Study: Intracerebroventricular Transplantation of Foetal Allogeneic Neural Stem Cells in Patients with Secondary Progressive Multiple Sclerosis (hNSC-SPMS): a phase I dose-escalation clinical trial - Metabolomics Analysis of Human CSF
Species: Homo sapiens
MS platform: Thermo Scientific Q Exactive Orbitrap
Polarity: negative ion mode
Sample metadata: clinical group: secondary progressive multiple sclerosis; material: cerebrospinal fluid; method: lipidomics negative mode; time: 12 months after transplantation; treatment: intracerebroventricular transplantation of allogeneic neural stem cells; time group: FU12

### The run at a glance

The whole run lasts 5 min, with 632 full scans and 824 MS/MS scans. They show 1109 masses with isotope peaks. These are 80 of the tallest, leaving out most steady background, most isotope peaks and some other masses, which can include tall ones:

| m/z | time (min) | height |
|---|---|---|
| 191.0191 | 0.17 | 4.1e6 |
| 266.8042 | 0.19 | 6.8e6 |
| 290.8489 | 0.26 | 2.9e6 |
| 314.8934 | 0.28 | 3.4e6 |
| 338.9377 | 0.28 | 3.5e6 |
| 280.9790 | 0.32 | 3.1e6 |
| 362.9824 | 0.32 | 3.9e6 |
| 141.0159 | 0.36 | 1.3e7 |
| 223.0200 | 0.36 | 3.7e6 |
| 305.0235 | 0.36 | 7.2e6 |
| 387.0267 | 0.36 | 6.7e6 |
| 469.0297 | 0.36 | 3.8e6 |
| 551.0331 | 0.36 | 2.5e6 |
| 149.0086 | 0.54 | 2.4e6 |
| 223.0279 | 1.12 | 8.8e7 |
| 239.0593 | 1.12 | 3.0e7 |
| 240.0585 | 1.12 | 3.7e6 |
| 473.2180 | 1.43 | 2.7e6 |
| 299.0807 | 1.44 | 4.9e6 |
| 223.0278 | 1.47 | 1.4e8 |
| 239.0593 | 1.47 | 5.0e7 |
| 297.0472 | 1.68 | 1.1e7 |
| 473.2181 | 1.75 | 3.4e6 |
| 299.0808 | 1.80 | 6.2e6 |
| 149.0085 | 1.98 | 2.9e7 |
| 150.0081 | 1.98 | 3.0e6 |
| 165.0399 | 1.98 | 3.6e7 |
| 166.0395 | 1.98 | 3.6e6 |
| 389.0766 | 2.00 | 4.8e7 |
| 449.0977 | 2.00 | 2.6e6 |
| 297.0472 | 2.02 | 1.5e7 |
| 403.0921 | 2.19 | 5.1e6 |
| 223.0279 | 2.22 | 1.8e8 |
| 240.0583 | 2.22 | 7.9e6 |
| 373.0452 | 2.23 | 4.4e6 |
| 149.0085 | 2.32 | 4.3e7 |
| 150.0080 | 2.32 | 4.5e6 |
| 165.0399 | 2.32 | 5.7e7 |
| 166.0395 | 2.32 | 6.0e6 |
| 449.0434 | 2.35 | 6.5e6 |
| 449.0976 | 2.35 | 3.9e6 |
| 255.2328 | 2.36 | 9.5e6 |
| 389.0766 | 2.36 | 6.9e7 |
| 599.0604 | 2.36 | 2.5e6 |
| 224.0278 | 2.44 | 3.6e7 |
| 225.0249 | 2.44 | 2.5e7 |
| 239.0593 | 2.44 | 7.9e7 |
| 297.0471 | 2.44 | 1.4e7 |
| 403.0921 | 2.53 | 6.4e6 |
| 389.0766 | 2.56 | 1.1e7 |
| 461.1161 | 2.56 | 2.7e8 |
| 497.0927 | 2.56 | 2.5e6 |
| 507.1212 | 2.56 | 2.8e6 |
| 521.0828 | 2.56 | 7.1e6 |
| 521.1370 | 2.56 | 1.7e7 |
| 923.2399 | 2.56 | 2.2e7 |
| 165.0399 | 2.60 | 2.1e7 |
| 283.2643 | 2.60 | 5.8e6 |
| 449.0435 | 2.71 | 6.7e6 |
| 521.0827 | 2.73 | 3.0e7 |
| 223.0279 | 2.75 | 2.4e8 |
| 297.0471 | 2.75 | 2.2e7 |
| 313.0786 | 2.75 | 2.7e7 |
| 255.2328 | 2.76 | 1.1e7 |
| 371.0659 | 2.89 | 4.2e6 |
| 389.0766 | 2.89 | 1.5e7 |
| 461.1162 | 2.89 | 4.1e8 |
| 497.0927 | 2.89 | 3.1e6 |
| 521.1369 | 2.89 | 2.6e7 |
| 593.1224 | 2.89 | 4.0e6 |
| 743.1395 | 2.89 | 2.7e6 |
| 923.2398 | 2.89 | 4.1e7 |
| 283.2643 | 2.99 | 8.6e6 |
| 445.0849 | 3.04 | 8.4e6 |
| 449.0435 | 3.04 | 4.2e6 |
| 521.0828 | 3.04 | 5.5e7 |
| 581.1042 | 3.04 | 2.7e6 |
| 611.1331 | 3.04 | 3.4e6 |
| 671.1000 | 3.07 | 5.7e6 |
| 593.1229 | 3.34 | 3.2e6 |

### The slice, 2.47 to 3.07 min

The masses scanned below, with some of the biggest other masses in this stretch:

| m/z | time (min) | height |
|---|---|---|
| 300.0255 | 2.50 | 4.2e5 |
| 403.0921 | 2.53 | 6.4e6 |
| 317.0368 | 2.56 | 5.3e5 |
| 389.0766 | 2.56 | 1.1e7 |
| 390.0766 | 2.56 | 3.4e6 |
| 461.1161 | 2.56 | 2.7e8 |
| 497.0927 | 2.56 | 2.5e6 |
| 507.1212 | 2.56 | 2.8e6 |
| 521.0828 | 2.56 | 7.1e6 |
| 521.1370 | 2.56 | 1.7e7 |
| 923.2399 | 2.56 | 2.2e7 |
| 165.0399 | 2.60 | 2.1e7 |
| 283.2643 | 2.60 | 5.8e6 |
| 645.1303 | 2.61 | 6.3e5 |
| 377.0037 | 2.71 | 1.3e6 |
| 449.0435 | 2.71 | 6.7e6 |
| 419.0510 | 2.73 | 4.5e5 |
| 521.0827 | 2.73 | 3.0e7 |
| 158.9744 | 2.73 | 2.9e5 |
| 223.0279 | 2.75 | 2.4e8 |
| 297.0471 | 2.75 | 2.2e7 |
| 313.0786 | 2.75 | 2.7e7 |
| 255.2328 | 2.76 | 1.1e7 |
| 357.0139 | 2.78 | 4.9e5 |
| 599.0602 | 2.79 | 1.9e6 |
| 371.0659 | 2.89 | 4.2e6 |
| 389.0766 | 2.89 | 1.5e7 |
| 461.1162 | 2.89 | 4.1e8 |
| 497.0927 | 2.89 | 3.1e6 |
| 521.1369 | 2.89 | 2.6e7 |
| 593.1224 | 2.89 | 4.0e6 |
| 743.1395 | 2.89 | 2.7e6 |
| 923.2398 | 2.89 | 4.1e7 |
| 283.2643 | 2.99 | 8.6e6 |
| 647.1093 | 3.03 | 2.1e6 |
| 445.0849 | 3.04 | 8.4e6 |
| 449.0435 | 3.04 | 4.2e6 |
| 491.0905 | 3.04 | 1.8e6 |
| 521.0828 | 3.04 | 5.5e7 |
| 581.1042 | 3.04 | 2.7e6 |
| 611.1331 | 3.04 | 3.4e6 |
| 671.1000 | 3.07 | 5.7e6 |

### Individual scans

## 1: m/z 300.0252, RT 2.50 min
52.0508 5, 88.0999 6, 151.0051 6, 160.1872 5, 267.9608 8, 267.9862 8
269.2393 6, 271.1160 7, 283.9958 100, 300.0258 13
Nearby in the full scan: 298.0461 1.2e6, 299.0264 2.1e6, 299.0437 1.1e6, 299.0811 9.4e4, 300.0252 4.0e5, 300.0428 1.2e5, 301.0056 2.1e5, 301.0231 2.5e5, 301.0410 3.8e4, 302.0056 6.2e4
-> Best ion formula, uncertain: C16H11ClNOS-. A better scan would help confirm this. (p = 0.88).
Chance of each structure for C16H12ClNOS [M-H]-:
CC1=C(C(=O)c2ccccc2)Sc2cc(Cl)ccc2N1 0.07
(7-chloro-1H-indol-3-yl)-(2-methylsulfanylphenyl)methanone, CSc1ccccc1C(=O)c1c[nH]c2c(Cl)cccc12 0.04
(4-chloro-1H-indol-3-yl)-(2-methylsulfanylphenyl)methanone, CSc1ccccc1C(=O)c1c[nH]c2cccc(Cl)c12 0.03
not listed 0.86

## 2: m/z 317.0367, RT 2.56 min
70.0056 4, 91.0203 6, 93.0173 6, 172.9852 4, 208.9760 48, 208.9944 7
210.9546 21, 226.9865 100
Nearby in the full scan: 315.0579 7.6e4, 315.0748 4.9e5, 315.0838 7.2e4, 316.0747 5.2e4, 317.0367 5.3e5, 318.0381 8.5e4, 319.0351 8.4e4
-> Likely inorganic or metal-containing ion. (p = 0.80)

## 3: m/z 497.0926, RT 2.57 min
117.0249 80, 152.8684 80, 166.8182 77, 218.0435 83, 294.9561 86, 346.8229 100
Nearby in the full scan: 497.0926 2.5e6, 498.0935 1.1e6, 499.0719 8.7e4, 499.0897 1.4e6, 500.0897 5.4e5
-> Likely inorganic or metal-containing ion. (p = 0.65)

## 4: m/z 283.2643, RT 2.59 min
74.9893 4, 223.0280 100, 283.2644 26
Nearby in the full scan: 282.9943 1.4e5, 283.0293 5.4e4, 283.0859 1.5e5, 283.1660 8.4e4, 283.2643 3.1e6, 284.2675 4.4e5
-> Best ion formula, uncertain: C18H35O2-. Much of the strong signal is not assigned to this ion.

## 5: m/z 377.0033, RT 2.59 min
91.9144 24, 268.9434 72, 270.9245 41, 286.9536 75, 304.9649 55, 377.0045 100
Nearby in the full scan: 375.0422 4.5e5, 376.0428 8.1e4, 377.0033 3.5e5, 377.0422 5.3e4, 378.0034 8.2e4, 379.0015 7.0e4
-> Likely inorganic or metal-containing ion. (p = 0.80)

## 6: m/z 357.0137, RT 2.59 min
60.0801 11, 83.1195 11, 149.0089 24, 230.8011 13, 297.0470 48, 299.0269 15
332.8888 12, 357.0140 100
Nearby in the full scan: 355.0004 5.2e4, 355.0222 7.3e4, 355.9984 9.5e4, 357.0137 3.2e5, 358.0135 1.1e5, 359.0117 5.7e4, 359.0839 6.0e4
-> Formula: undetermined. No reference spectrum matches.

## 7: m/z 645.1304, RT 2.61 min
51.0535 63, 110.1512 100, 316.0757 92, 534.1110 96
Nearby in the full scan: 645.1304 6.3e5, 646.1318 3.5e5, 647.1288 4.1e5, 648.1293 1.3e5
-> Best ion formula, uncertain: C26H29O19-. A better scan would help confirm this.

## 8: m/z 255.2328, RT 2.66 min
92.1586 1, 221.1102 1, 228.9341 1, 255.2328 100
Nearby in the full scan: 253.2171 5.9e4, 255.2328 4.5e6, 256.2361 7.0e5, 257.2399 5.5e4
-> Best ion formula, uncertain: C16H31O2-. A better scan would help confirm this.

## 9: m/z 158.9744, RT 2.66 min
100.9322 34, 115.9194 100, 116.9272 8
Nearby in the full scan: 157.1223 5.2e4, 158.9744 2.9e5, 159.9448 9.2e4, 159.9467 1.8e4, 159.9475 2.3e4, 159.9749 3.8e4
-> Likely inorganic or metal-containing ion. (p = 0.80)

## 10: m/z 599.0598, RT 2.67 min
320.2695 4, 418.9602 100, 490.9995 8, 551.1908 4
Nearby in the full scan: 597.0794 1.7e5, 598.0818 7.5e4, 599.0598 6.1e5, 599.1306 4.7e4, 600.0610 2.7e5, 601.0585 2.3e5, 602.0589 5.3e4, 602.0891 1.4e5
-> Likely inorganic or metal-containing ion. (p = 0.65)

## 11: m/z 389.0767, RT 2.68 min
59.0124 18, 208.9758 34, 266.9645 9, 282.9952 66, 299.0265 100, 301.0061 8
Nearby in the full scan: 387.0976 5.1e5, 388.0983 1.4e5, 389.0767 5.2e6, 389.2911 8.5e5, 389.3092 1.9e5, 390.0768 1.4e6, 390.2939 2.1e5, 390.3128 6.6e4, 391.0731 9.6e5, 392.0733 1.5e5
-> Candidate ion formulas, none certain: C13H17N4O8S-, score 0.23. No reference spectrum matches.

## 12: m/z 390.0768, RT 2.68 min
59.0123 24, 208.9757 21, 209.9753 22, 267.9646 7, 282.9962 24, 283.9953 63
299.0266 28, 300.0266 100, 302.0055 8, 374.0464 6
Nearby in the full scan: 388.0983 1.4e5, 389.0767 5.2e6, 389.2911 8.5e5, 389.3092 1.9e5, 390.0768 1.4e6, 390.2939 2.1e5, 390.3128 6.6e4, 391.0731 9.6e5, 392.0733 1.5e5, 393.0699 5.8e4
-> Candidate ion formulas, none certain: C17H16N3O6S-, score 0.84. The first would be C17H17N3O6S as [M-H]-. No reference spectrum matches.

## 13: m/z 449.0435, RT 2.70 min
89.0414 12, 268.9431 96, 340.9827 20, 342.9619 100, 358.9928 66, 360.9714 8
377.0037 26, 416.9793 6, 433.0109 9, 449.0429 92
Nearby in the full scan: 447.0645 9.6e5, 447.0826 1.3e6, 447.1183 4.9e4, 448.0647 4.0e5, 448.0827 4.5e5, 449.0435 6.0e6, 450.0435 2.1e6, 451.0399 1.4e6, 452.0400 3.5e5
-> Candidate ion formulas, none certain: C16H18ClN2O9S-, score 0.12. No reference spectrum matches.

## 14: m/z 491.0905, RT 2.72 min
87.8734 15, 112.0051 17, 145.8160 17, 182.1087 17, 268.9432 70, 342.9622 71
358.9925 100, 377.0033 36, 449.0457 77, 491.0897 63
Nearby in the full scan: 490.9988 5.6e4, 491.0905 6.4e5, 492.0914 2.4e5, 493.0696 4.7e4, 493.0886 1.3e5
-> Neutral losses: C3H6 to 449.0457. By mass alone: 112.0051 C4H2NO3-. Formula: undetermined. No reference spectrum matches.

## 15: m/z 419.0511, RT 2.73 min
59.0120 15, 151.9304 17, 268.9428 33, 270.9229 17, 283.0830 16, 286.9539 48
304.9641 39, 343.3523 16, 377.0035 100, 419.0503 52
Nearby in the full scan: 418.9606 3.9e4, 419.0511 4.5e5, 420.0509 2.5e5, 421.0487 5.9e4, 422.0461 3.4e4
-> Likely inorganic or metal-containing ion. (p = 0.80)

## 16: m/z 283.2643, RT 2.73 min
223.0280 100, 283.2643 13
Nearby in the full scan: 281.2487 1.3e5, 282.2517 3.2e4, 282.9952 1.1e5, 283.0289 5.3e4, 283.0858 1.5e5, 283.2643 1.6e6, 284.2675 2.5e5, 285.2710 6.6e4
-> Best ion formula, uncertain: C18H35O2-. Much of the strong signal is not assigned to this ion.

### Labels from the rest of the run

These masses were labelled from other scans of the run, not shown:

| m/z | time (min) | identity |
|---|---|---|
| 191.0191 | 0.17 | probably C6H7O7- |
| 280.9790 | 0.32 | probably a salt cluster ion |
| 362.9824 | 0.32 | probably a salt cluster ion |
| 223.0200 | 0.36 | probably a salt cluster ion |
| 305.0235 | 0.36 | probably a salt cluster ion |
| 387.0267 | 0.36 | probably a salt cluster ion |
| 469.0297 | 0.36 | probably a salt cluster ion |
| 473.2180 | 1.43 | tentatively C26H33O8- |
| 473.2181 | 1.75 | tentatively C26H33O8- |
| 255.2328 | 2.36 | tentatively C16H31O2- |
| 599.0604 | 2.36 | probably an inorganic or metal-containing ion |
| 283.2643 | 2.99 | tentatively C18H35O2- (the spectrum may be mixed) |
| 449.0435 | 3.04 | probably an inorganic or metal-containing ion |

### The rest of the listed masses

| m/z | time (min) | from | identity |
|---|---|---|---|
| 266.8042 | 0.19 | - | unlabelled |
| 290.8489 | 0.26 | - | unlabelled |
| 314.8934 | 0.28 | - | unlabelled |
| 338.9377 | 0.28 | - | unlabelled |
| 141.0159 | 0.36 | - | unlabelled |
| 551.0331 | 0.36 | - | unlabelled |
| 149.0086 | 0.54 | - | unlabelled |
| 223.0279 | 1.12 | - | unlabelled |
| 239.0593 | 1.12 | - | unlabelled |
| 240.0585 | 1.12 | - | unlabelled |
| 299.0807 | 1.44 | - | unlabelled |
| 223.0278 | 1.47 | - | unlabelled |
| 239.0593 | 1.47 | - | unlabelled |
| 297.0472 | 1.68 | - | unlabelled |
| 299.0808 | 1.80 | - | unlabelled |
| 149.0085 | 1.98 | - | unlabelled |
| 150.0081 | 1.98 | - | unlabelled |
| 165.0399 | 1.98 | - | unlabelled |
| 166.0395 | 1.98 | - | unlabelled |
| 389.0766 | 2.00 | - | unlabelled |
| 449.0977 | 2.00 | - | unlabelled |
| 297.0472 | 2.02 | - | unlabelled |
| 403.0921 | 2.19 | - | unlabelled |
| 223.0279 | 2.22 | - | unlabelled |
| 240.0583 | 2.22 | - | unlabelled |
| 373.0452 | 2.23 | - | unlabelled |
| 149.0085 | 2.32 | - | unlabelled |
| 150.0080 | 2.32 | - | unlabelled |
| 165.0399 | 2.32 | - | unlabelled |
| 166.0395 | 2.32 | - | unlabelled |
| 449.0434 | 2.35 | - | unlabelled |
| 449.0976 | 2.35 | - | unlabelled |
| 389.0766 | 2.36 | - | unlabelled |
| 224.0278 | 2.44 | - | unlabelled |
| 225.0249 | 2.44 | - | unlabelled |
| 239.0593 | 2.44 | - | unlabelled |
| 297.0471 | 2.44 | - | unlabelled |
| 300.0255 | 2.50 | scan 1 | tentatively C16H11ClNOS- |
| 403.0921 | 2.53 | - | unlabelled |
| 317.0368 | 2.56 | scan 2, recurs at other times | probably an inorganic or metal-containing ion (perhaps background, or a peak's tail) |
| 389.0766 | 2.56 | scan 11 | unlabelled |
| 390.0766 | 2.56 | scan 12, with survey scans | probably an isotope peak of 389.0766 |
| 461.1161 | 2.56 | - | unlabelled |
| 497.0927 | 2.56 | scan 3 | probably an inorganic or metal-containing ion |
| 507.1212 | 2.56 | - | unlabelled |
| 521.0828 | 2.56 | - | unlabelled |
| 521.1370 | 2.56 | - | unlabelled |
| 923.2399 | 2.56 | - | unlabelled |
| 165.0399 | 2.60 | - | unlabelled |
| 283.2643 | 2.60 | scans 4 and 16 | tentatively C18H35O2- (the spectrum may be mixed) |
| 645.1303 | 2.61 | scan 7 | tentatively C26H29O19- |
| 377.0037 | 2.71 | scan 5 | probably an inorganic or metal-containing ion |
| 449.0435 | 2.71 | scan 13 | unlabelled |
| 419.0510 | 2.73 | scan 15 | probably an inorganic or metal-containing ion |
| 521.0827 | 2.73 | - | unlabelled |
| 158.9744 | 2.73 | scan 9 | probably an inorganic or metal-containing ion |
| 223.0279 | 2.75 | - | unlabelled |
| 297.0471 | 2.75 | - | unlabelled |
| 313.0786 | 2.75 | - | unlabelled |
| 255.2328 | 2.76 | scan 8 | tentatively C16H31O2- |
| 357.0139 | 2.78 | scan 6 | unlabelled |
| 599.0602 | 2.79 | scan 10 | probably an inorganic or metal-containing ion |
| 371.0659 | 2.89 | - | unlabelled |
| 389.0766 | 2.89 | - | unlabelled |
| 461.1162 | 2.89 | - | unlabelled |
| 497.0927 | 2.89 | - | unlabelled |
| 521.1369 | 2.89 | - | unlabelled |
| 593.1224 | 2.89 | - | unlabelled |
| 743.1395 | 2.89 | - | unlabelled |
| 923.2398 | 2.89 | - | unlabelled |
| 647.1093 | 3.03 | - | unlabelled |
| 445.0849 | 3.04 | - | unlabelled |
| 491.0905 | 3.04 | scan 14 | unlabelled |
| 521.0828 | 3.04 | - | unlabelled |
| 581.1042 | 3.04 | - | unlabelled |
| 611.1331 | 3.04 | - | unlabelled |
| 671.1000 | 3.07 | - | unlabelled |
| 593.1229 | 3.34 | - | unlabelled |